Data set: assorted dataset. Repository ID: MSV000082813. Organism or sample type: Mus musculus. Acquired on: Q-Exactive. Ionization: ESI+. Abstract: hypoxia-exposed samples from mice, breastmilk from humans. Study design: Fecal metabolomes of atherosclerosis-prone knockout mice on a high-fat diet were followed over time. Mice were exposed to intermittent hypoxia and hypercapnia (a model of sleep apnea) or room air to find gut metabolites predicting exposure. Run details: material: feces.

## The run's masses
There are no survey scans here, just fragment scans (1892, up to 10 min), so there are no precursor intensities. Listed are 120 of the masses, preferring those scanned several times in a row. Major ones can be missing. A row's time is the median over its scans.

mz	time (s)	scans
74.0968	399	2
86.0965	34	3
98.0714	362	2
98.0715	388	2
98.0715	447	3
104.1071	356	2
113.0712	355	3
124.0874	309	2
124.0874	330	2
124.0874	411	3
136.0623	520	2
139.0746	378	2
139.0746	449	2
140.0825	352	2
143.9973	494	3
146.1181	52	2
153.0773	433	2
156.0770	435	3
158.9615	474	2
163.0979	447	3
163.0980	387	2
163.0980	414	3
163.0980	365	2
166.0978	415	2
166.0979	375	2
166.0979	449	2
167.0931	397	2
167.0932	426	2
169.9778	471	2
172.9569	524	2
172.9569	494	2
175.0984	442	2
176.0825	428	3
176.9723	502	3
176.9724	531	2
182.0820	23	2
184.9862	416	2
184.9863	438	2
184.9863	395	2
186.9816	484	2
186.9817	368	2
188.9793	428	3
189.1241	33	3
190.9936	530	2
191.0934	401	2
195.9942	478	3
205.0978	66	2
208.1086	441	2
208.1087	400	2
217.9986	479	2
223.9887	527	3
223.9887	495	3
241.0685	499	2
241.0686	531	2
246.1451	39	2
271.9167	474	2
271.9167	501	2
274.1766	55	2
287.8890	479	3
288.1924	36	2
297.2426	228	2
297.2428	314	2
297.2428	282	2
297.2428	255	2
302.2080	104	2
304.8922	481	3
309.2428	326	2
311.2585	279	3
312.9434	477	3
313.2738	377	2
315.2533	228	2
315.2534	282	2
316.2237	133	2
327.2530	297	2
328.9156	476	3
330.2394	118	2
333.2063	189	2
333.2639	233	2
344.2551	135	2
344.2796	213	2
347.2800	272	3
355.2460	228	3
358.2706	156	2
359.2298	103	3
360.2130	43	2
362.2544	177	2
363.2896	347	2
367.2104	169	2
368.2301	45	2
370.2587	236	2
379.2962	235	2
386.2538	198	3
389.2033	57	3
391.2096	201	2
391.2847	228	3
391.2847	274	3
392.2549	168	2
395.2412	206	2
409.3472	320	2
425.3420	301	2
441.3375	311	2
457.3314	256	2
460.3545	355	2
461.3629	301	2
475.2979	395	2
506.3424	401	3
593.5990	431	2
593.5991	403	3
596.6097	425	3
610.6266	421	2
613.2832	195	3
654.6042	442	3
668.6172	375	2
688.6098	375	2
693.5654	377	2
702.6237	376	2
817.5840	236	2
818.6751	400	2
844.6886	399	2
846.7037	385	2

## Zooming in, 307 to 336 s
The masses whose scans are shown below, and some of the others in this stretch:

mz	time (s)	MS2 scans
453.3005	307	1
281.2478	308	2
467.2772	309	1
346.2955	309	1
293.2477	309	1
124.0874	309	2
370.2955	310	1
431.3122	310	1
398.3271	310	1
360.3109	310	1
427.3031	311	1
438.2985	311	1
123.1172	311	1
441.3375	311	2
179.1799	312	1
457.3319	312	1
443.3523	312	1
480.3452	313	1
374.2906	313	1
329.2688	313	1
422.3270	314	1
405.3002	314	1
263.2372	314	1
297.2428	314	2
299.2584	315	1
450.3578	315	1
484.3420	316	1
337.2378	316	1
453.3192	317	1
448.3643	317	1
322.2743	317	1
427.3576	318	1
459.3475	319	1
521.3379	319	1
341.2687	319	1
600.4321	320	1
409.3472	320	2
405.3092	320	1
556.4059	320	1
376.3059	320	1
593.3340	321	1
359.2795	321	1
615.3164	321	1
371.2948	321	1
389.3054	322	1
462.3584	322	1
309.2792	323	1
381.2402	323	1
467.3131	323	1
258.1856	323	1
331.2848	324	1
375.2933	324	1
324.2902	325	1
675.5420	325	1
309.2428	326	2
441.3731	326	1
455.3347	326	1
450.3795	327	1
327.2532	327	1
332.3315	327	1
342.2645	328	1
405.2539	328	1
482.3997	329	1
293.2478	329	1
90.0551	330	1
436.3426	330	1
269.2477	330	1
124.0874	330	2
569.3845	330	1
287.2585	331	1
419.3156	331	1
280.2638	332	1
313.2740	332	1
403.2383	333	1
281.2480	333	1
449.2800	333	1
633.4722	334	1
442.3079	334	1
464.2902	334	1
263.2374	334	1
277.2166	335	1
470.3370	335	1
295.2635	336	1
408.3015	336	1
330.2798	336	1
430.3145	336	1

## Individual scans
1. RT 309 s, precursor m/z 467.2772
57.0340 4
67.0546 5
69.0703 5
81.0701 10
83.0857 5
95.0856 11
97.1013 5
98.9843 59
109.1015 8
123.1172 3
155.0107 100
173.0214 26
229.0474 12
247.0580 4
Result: The ion is C22H44O8P+. Likely class: Glycerophospholipids.
Peaks: 229.0474 C6H14O7P+; 173.0214 C3H10O6P+; 155.0107 C3H8O5P+; 109.1015 C8H13+; 98.9843 H4O4P+; 97.1013 C7H13+; 95.0856 C7H11+; 83.0857 C6H11+; 81.0701 C6H9+; 69.0703 C5H9+; 67.0546 C5H7+; 57.0340 C3H5O+

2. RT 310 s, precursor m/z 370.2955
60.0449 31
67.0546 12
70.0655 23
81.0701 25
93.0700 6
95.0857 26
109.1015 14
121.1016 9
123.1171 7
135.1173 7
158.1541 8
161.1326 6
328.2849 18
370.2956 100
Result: Ion formula probably C21H40NO4+.
Peaks: 370.2956 precursor; 328.2849 C19H38NO3+ (loss of C2H2O); 161.1326 C12H17+; 158.1541 C9H20NO+; 135.1173 C10H15+; 123.1171 C9H15+; 121.1016 C9H13+; 109.1015 C8H13+; 95.0857 C7H11+; 93.0700 C7H9+; 81.0701 C6H9+; 70.0655 C4H8N+; 67.0546 C5H7+; 60.0449 C2H6NO+

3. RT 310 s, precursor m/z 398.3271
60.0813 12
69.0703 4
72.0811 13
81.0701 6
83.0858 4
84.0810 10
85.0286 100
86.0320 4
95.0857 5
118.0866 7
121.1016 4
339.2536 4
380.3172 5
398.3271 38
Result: Lipid: CAR 16:1 (C23H43NO4, [M+H]+).
Peaks: 398.3271 precursor; 380.3172 C23H42NO3+ (loss of H2O); 118.0866 C5H12NO2+; 95.0857 C7H11+; 85.0286 C4H5O2+; 84.0810 C5H10N+; 81.0701 C6H9+; 72.0811 C4H10N+; 69.0703 C5H9+; 60.0813 C3H10N+

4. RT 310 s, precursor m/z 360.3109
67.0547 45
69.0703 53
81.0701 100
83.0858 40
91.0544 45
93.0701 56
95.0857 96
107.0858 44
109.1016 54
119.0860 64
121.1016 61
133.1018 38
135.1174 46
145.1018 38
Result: Ion formula probably C20H42NO4+.
Peaks: 145.1018 C11H13+; 135.1174 C10H15+; 133.1018 C10H13+; 121.1016 C9H13+; 119.0860 C9H11+; 109.1016 C8H13+; 107.0858 C8H11+; 95.0857 C7H11+; 93.0701 C7H9+; 91.0544 C7H7+; 83.0858 C6H11+; 81.0701 C6H9+; 69.0703 C5H9+; 67.0547 C5H7+

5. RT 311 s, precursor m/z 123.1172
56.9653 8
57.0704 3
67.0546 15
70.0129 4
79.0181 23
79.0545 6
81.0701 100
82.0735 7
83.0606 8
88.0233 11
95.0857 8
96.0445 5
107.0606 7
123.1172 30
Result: The ion is C9H15+.
Peaks: 123.1172 precursor; 95.0857 C7H11+ (loss of C2H4); 81.0701 C6H9+ (loss of C3H6); 79.0545 C6H7+ (loss of C3H8); 67.0546 C5H7+ (loss of C4H8)

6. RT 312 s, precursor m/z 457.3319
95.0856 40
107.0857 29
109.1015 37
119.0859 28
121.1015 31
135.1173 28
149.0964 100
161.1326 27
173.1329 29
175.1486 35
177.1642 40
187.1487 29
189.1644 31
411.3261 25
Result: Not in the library, but it fragments like Betulonic acid (C=C(C)C1CCC2(C(=O)O)CCC3(C)C(CCC4C5(C)CCC(=O)C(C)(C)C5CCC43C)C12) offset by +1.9793 = +O -CH2. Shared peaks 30, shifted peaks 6. Likely C29H44O4, observed as [M+H]+. The formula is firmer than the structure.
Peaks: 411.3261 C28H43O2+ (loss of CH2O2); 189.1644 C14H21+; 187.1487 C14H19+; 177.1642 C13H21+; 175.1486 C13H19+; 173.1329 C13H17+; 161.1326 C12H17+; 149.0964 C10H13O+; 135.1173 C10H15+; 121.1015 C9H13+; 119.0859 C9H11+; 109.1015 C8H13+; 107.0857 C8H11+; 95.0856 C7H11+

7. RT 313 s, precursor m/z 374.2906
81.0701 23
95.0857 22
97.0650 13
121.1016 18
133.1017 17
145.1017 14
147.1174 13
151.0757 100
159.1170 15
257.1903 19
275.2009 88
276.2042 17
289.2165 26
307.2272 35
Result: Likely formula C20H36O5 ([M+NH4]+, ion C20H40NO5+). Likely class: Fatty Acyls.
Peaks: 307.2272 C19H31O3+; 289.2165 C19H29O2+; 275.2009 C18H27O2+; 257.1903 C18H25O+; 159.1170 C12H15+; 151.0757 C9H11O2+; 147.1174 C11H15+; 145.1017 C11H13+; 133.1017 C10H13+; 121.1016 C9H13+; 97.0650 C6H9O+; 95.0857 C7H11+; 81.0701 C6H9+

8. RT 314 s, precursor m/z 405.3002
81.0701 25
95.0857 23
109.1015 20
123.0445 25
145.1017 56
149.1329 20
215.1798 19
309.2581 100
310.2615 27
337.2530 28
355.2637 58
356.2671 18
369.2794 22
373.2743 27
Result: [M+H]+ of C25H40O4. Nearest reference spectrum methyl (3alpha)-3-hydroxy-12-oxocholan-24-oate, COC(=O)CCC(C)C1CCC2C3CCC4CC(O)CCC4(C)C3CC(=O)C12C; the fit is partial, so an isomer is as likely. Belongs to Steroids and steroid derivatives.
Peaks: 373.2743 C24H37O3+ (loss of CH4O); 369.2794 C25H37O2+ (loss of 2 H2O); 355.2637 C24H35O2+; 337.2530 C24H33O+; 309.2581 C23H33+; 215.1798 C16H23+; 149.1329 C11H17+; 145.1017 C11H13+; 109.1015 C8H13+; 95.0857 C7H11+; 81.0701 C6H9+

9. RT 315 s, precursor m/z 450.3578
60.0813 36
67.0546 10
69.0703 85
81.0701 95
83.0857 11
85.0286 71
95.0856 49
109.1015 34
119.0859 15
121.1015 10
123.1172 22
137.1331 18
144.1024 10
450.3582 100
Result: The ion is C27H48NO4+.
Peaks: 450.3582 precursor; 144.1024 C7H14NO2+; 137.1331 C10H17+; 123.1172 C9H15+; 121.1015 C9H13+; 119.0859 C9H11+; 109.1015 C8H13+; 95.0856 C7H11+; 85.0286 C4H5O2+; 83.0857 C6H11+; 81.0701 C6H9+; 69.0703 C5H9+; 67.0546 C5H7+; 60.0813 C3H10N+

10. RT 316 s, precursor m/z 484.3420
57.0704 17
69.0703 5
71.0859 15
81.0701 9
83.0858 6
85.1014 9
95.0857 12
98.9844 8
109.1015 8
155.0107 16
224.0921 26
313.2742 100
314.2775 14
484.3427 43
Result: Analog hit: LPE 16:0 | [M+H]+ | delta +30.0470 | +C2H6. 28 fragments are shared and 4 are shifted. Ion C23H51NO7P+, neutral C23H50NO7P. The scaffold is a hypothesis.
Peaks: 484.3427 precursor; 313.2742 C19H37O3+; 155.0107 C3H8O5P+; 109.1015 C8H13+; 98.9844 H4O4P+; 95.0857 C7H11+; 85.1014 C6H13+; 83.0858 C6H11+; 81.0701 C6H9+; 71.0859 C5H11+; 69.0703 C5H9+; 57.0704 C4H9+

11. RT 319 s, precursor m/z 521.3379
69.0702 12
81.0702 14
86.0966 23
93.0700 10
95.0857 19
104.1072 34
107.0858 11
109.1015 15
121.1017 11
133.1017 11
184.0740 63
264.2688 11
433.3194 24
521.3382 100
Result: Ion formula probably C25H50N2O7P+. This ion alone may not settle the call.
Peaks: 521.3382 precursor; 433.3194 C22H46N2O4P+ (loss of C3H4O3); 264.2688 C18H34N+; 184.0740 C5H15NO4P+; 133.1017 C10H13+; 121.1017 C9H13+; 109.1015 C8H13+; 107.0858 C8H11+; 104.1072 C5H14NO+; 95.0857 C7H11+; 93.0700 C7H9+; 86.0966 C5H12N+; 81.0702 C6H9+; 69.0702 C5H9+

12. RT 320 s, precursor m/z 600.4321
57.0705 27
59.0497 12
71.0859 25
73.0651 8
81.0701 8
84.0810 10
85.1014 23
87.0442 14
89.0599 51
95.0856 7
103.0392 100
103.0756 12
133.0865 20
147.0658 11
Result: Likely formula C29H58O11 ([M+NH4]+, ion C29H62NO11+).
Possible structures for C29H58O11 [M+NH4]+ (probability): 19% CCCCCCCCCCCOCCOCCOCCOCCOCCOCCOCCOCCOCC(=O)O (in silico); 81% other
Peaks: 147.0658 C6H11O4+; 133.0865 C6H13O3+; 103.0756 C5H11O2+; 103.0392 C4H7O3+; 95.0856 C7H11+; 89.0599 C4H9O2+; 87.0442 C4H7O2+; 85.1014 C6H13+; 81.0701 C6H9+; 73.0651 C4H9O+; 71.0859 C5H11+; 59.0497 C3H7O+; 57.0705 C4H9+

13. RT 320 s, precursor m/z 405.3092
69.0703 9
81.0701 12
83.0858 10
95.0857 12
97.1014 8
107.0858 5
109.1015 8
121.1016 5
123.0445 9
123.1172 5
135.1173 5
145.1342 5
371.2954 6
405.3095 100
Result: Small ions: 145.1342 C7H17N2O+, 135.1173 C10H15+, 123.1172 C9H15+, 123.0445 C7H7O2+, 121.1016 C9H13+, 109.1015 C8H13+, 107.0858 C8H11+, 97.1014 C7H13+, 95.0857 C7H11+, 83.0858 C6H11+, 81.0701 C6H9+, 69.0703 C5H9+.

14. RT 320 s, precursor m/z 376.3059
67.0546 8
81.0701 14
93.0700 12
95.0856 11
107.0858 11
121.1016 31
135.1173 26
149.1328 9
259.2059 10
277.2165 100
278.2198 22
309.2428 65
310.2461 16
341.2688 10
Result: Likely formula C20H38O5 ([M+NH4]+, ion C20H42NO5+). Likely class: Fatty Acyls.
Peaks: 341.2688 C20H37O4+ (loss of H2O + NH3); 309.2428 C19H33O3+; 277.2165 C18H29O2+; 259.2059 C18H27O+; 149.1328 C11H17+; 135.1173 C10H15+; 121.1016 C9H13+; 107.0858 C8H11+; 95.0856 C7H11+; 93.0700 C7H9+; 81.0701 C6H9+; 67.0546 C5H7+

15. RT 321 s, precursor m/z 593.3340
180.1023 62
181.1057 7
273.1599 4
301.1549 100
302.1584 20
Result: The ion is C33H45N4O6+. Likely class: Tetrapyrroles and derivatives.
Peaks: 301.1549 C17H21N2O3+; 180.1023 C10H14NO2+

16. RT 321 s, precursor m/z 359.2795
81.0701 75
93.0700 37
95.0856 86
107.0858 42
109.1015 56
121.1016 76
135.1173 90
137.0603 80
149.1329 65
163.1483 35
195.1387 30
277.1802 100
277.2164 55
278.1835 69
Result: Comes out with scan 14, and together they fit one molecule, C20H38O5, as [M+NH4]+ there and [M+H]+ here. So this ion is probably C20H39O5+.
Peaks: 277.2164 C18H29O2+; 195.1387 C12H19O2+; 163.1483 C12H19+; 149.1329 C11H17+; 137.0603 C8H9O2+; 135.1173 C10H15+; 121.1016 C9H13+; 109.1015 C8H13+; 107.0858 C8H11+; 95.0856 C7H11+; 93.0700 C7H9+; 81.0701 C6H9+

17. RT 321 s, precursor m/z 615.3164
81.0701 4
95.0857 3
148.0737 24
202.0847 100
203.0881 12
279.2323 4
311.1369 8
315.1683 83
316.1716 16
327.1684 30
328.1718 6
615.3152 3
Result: Likely formula C33H44N4O6 ([M+Na]+, ion C33H44N4NaO6+). Likely class: Tetrapyrroles and derivatives.
Possible structures for C33H44N4O6 [M+Na]+ (probability): 14% C=CC1=C(C)C(Cc2[nH]c(CC3=C(CCC(=O)O)C(C)C(=CC4NC(=O)C(C)C4CC)N3)c(CCC(=O)O)c2C)NC1=O; 86% other
Peaks: 615.3152 precursor; 279.2323 C18H31O2+; 202.0847 C10H13NNaO2+; 148.0737 C7H11NNaO+

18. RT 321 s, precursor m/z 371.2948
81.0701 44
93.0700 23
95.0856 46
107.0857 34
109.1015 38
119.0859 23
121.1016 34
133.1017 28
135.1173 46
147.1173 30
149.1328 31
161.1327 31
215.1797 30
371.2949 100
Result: The ion is C25H39O2+. Likely class: Steroids and steroid derivatives.
Peaks: 371.2949 precursor; 215.1797 C16H23+; 161.1327 C12H17+; 149.1328 C11H17+; 147.1173 C11H15+; 135.1173 C10H15+; 133.1017 C10H13+; 121.1016 C9H13+; 119.0859 C9H11+; 109.1015 C8H13+; 107.0857 C8H11+; 95.0856 C7H11+; 93.0700 C7H9+; 81.0701 C6H9+

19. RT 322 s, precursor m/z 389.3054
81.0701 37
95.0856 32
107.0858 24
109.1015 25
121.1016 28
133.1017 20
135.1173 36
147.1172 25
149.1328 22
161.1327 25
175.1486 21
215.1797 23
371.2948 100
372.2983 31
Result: The ion is C25H41O3+. Likely class: Steroids and steroid derivatives.
Possible structures for C25H42O4 [M+H-H2O]+ (probability): 23% Methyl Deoxycholate, COC(=O)CCC(C)C1CCC2C3CCC4CC(O)CCC4(C)C3CC(O)C12C; 3% COC1CCC2(C)C(CCC3C2CC(O)C2(C)C(C(C)CCC(=O)O)CCC32)C1; 74% other
Peaks: 371.2948 C25H39O2+ (loss of H2O); 215.1797 C16H23+; 175.1486 C13H19+; 161.1327 C12H17+; 149.1328 C11H17+; 147.1172 C11H15+; 135.1173 C10H15+; 133.1017 C10H13+; 121.1016 C9H13+; 109.1015 C8H13+; 107.0858 C8H11+; 95.0856 C7H11+; 81.0701 C6H9+

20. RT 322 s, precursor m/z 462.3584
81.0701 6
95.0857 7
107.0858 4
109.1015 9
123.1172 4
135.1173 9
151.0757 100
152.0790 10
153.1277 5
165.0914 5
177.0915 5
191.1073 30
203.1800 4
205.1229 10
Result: Likely formula C28H44O4 ([M+NH4]+, ion C28H48NO4+). Likely class: Prenol lipids.
Peaks: 205.1229 C13H17O2+; 191.1073 C12H15O2+; 177.0915 C11H13O2+; 165.0914 C10H13O2+; 153.1277 C10H17O+; 151.0757 C9H11O2+; 135.1173 C10H15+; 123.1172 C9H15+; 109.1015 C8H13+; 107.0858 C8H11+; 95.0857 C7H11+; 81.0701 C6H9+

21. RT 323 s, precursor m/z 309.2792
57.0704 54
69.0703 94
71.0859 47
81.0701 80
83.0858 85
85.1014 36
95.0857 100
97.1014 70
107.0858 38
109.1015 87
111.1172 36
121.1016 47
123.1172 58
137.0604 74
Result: The ion is C20H37O2+. Likely class: Fatty Acyls.
Peaks: 123.1172 C9H15+; 121.1016 C9H13+; 111.1172 C8H15+; 109.1015 C8H13+; 107.0858 C8H11+; 97.1014 C7H13+; 95.0857 C7H11+; 85.1014 C6H13+; 83.0858 C6H11+; 81.0701 C6H9+; 71.0859 C5H11+; 69.0703 C5H9+; 57.0704 C4H9+

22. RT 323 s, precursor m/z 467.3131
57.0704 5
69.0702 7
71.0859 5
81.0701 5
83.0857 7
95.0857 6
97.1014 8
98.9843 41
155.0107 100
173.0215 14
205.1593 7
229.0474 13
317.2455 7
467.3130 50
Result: Elutes with scan 20, and together they fit one molecule, C28H44O4, as [M+NH4]+ there and [M+Na]+ here. That would make the ion C28H44NaO4+.
Peaks: 467.3130 precursor; 317.2455 C19H34NaO2+; 229.0474 C11H10NaO4+; 205.1593 C14H21O+; 173.0215 C8H6NaO3+; 97.1014 C7H13+; 95.0857 C7H11+; 83.0857 C6H11+; 81.0701 C6H9+; 71.0859 C5H11+; 69.0702 C5H9+; 57.0704 C4H9+

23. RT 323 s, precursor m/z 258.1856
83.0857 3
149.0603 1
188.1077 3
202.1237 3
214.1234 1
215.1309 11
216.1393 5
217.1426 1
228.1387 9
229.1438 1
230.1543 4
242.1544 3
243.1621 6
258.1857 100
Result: The ion is C17H24NO+.
Peaks: 258.1857 precursor; 243.1621 C16H21NO+•; 242.1544 C16H20NO+ (loss of CH4); 230.1543 C15H20NO+ (loss of C2H4); 228.1387 C15H18NO+ (loss of C2H6); 216.1393 C14H18NO+ (loss of C3H6); 215.1309 C14H17NO+•; 214.1234 C14H16NO+ (loss of C3H8); 202.1237 C13H16NO+ (loss of C4H8); 188.1077 C12H14NO+ (loss of C5H10); 83.0857 C6H11+

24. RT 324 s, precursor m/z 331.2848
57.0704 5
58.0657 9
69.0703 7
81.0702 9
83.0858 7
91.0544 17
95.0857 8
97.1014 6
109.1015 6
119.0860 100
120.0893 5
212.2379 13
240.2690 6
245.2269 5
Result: Likely formula C19H38O4 ([M+H]+, ion C19H39O4+). Likely class: Fatty Acyls.
Possible structures for C19H38O4 [M+H]+ (probability): 10% methyl 9,10-dihydroxyoctadecanoate, CCCCCCCCC(O)C(O)CCCCCCCC(=O)OC; 90% other
Peaks: 245.2269 C18H29+; 119.0860 C9H11+; 109.1015 C8H13+; 97.1014 C7H13+; 95.0857 C7H11+; 91.0544 C7H7+; 83.0858 C6H11+; 81.0702 C6H9+; 69.0703 C5H9+; 57.0704 C4H9+

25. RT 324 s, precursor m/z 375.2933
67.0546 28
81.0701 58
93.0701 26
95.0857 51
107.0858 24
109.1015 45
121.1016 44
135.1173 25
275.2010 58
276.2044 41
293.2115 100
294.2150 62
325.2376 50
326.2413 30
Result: Small ions: 135.1173 C10H15+, 121.1016 C9H13+, 109.1015 C8H13+, 107.0858 C8H11+, 95.0857 C7H11+, 93.0701 C7H9+, 81.0701 C6H9+, 67.0546 C5H7+.

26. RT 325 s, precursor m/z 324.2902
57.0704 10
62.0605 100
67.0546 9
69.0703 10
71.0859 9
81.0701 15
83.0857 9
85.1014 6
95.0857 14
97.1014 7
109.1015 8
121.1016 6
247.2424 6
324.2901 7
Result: [M+H]+ of NAE 18:2, C20H37NO2.
Peaks: 324.2901 precursor; 247.2424 C18H31+ (loss of C2H7NO2); 121.1016 C9H13+; 109.1015 C8H13+; 97.1014 C7H13+; 95.0857 C7H11+; 85.1014 C6H13+; 83.0857 C6H11+; 81.0701 C6H9+; 71.0859 C5H11+; 69.0703 C5H9+; 67.0546 C5H7+; 62.0605 C2H8NO+; 57.0704 C4H9+

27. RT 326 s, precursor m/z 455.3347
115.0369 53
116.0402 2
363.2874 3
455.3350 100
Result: Likely formula C24H48O6 ([M+Na]+, ion C24H48NaO6+).
Peaks: 455.3350 precursor; 363.2874 C21H40NaO3+ (loss of C3H8O3); 115.0369 C3H8NaO3+

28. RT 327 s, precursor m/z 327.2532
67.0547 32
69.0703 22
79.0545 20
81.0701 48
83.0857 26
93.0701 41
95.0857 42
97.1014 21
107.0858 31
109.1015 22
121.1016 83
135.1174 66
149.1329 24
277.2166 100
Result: The ion is C19H35O4+.
Peaks: 277.2166 C18H29O2+; 149.1329 C11H17+; 135.1174 C10H15+; 121.1016 C9H13+; 109.1015 C8H13+; 107.0858 C8H11+; 97.1014 C7H13+; 95.0857 C7H11+; 93.0701 C7H9+; 83.0857 C6H11+; 81.0701 C6H9+; 79.0545 C6H7+; 69.0703 C5H9+; 67.0547 C5H7+

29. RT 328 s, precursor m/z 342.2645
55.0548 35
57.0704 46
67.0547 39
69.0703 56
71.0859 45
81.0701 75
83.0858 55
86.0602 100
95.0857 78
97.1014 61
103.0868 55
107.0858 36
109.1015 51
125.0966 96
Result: The ion is C19H36NO4+.
Peaks: 125.0966 C8H13O+; 109.1015 C8H13+; 107.0858 C8H11+; 97.1014 C7H13+; 95.0857 C7H11+; 83.0858 C6H11+; 81.0701 C6H9+; 71.0859 C5H11+; 69.0703 C5H9+; 67.0547 C5H7+; 57.0704 C4H9+; 55.0548 C4H7+

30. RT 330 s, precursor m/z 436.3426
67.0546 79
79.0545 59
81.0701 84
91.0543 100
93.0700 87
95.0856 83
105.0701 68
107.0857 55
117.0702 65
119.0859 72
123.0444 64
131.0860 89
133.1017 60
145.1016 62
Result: The ion is C26H46NO4+.
Peaks: 145.1016 C11H13+; 133.1017 C10H13+; 131.0860 C10H11+; 123.0444 C7H7O2+; 119.0859 C9H11+; 117.0702 C9H9+; 107.0857 C8H11+; 105.0701 C8H9+; 95.0856 C7H11+; 93.0700 C7H9+; 91.0543 C7H7+; 81.0701 C6H9+; 79.0545 C6H7+; 67.0546 C5H7+

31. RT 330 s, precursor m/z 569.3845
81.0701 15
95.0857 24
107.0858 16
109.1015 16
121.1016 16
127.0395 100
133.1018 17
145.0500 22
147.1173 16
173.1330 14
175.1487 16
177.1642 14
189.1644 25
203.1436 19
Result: Ion formula probably C35H53O6+.
Peaks: 203.1436 C14H19O+; 189.1644 C14H21+; 177.1642 C13H21+; 175.1487 C13H19+; 173.1330 C13H17+; 147.1173 C11H15+; 145.0500 C6H9O4+; 133.1018 C10H13+; 127.0395 C6H7O3+; 121.1016 C9H13+; 109.1015 C8H13+; 107.0858 C8H11+; 95.0857 C7H11+; 81.0701 C6H9+

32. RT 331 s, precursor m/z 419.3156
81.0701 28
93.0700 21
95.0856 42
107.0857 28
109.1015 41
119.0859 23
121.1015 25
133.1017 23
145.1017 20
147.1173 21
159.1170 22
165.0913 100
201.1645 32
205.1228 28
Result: The ion is C26H43O4+.
Peaks: 205.1228 C13H17O2+; 201.1645 C15H21+; 165.0913 C10H13O2+; 159.1170 C12H15+; 147.1173 C11H15+; 145.1017 C11H13+; 133.1017 C10H13+; 121.1015 C9H13+; 119.0859 C9H11+; 109.1015 C8H13+; 107.0857 C8H11+; 95.0856 C7H11+; 93.0700 C7H9+; 81.0701 C6H9+

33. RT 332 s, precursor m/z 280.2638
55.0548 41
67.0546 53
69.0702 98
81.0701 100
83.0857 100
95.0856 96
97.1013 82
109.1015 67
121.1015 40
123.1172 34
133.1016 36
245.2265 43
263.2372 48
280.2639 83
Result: The ion is C18H34NO+. Likely class: Fatty Acyls.
Peaks: 280.2639 precursor; 263.2372 C18H31O+ (loss of NH3); 245.2265 C18H29+ (loss of H2O + NH3); 133.1016 C10H13+; 123.1172 C9H15+; 121.1015 C9H13+; 109.1015 C8H13+; 97.1013 C7H13+; 95.0856 C7H11+; 83.0857 C6H11+; 81.0701 C6H9+; 69.0702 C5H9+; 67.0546 C5H7+; 55.0548 C4H7+

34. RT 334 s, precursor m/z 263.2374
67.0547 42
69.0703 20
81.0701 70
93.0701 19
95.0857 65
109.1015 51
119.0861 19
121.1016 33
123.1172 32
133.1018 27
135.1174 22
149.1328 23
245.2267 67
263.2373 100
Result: Neutral formula C18H30O ([M+H]+); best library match 2,4,6-Tri-tert-butylphenol, SMILES CC(C)(C)c1cc(C(C)(C)C)c(O)c(C(C)(C)C)c1. Compound class: Benzenoids / Benzene and substituted derivatives.
Peaks: 263.2373 precursor; 245.2267 C18H29+ (loss of H2O); 149.1328 C11H17+; 135.1174 C10H15+; 133.1018 C10H13+; 123.1172 C9H15+; 121.1016 C9H13+; 119.0861 C9H11+; 109.1015 C8H13+; 95.0857 C7H11+; 93.0701 C7H9+; 81.0701 C6H9+; 69.0703 C5H9+; 67.0547 C5H7+

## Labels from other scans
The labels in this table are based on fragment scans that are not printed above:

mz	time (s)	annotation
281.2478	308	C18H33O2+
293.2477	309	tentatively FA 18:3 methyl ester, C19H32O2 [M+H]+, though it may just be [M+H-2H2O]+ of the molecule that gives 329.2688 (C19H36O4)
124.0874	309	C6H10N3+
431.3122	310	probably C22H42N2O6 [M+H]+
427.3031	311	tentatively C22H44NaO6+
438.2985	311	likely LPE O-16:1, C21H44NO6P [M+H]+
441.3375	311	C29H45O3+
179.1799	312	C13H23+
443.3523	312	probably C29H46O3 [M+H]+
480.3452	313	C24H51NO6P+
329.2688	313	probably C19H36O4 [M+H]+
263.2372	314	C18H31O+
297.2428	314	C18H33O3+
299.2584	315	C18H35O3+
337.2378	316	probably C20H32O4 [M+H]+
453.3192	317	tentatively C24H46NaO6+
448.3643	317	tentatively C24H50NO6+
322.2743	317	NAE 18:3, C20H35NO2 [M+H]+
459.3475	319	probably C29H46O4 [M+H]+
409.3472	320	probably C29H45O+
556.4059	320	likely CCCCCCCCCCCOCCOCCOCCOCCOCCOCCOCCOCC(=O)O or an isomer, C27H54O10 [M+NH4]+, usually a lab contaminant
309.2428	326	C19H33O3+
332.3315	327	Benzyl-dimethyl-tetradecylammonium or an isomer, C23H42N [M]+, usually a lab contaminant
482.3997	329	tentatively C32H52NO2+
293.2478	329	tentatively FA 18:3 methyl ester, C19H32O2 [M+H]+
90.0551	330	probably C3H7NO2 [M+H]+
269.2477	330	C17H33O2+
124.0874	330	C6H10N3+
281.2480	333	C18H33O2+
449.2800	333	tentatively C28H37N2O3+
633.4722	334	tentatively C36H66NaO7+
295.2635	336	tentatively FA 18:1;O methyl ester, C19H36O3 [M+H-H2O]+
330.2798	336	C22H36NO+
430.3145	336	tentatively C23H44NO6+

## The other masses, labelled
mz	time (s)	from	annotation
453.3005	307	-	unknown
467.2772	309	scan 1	C22H44O8P+
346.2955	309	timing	probably [M+NH4]+ of the molecule that gives 329.2688 (C19H36O4)
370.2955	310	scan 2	tentatively C21H40NO4+
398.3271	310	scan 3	CAR 16:1, C23H43NO4 [M+H]+
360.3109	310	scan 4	tentatively C20H42NO4+
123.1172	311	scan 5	C9H15+
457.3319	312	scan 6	probably C29H44O4 [M+H]+
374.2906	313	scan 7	probably C20H36O5 [M+NH4]+
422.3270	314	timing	probably [M+NH4]+ of the molecule that gives 405.3002 (C25H40O4)
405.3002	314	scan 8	tentatively methyl (3alpha)-3-hydroxy-12-oxocholan-24-oate or an isomer, C25H40O4 [M+H]+
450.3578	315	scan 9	C27H48NO4+
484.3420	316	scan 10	probably C23H50NO7P [M+H]+
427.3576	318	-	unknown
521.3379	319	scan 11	tentatively C25H50N2O7P+
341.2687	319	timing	probably [M+H-H2O]+ of the molecule that gives 359.2795 (C20H38O5)
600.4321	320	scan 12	probably C29H58O11 [M+NH4]+
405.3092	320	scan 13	unknown
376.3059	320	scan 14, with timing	probably [M+NH4]+ of the molecule that gives 359.2795 (C20H38O5)
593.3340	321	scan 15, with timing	probably [M+H]+ of the molecule that gives 615.3164 (C33H44N4O6)
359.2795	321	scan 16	probably C20H38O5 [M+H]+
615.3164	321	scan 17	probably C33H44N4O6 [M+Na]+
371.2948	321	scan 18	C25H39O2+
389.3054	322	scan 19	C25H41O3+
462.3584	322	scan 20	probably C28H44O4 [M+NH4]+
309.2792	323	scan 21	C20H37O2+
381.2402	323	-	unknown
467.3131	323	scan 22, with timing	probably [M+Na]+ of the molecule that gives 462.3584 (C28H44O4)
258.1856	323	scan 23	C17H24NO+
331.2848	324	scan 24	probably C19H38O4 [M+H]+
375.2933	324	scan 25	unknown
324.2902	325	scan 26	NAE 18:2, C20H37NO2 [M+H]+
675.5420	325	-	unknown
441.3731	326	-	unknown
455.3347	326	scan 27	probably C24H48O6 [M+Na]+
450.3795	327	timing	probably [M+NH4]+ of the molecule that gives 455.3347 (C24H48O6)
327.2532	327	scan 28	C19H35O4+
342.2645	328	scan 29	C19H36NO4+
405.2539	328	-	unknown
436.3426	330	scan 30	C26H46NO4+
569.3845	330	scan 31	tentatively C35H53O6+
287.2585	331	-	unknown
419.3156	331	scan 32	C26H43O4+
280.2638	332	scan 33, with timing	probably [M+NH4]+ of the molecule that gives 263.2374 (putatively 2,4,6-Tri-tert-butylphenol), usually a lab contaminant
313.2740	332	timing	probably [M+H]+ of the molecule that gives 295.2635 (tentatively FA 18:1;O methyl ester)
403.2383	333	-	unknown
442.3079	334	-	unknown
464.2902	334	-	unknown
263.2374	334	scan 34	putatively 2,4,6-Tri-tert-butylphenol, C18H30O [M+H]+, usually a lab contaminant
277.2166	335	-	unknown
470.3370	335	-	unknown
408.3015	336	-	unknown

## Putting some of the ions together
- At 313 s, 2 masses probably come from one molecule, C19H36O4: 329.2688 [M+H]+ and 346.2955 [M+NH4]+.
- At 314 s, 2 masses probably come from one molecule, tentatively methyl (3alpha)-3-hydroxy-12-oxocholan-24-oate or an isomer (C25H40O4): 405.3002 [M+H]+ and 422.3270 [M+NH4]+.
- At 321 s, 3 masses probably come from one molecule, C20H38O5: 359.2795 [M+H]+, 376.3059 [M+NH4]+ and 341.2687 [M+H-H2O]+.
- At 321 s, 2 masses probably come from one molecule, C33H44N4O6: 615.3164 [M+Na]+ and 593.3340 [M+H]+.
- At 322 s, 2 masses probably come from one molecule, C28H44O4: 462.3584 [M+NH4]+ and 467.3131 [M+Na]+.
- At 326 s, 2 masses probably come from one molecule, C24H48O6: 455.3347 [M+Na]+ and 450.3795 [M+NH4]+.
- At 334 s, 2 masses probably come from one molecule, putatively 2,4,6-Tri-tert-butylphenol (C18H30O), usually a lab contaminant: 263.2374 [M+H]+ and 280.2638 [M+NH4]+.
- At 336 s, 2 masses probably come from one molecule, tentatively FA 18:1;O methyl ester (C19H36O3): 295.2635 [M+H-H2O]+ and 313.2740 [M+H]+.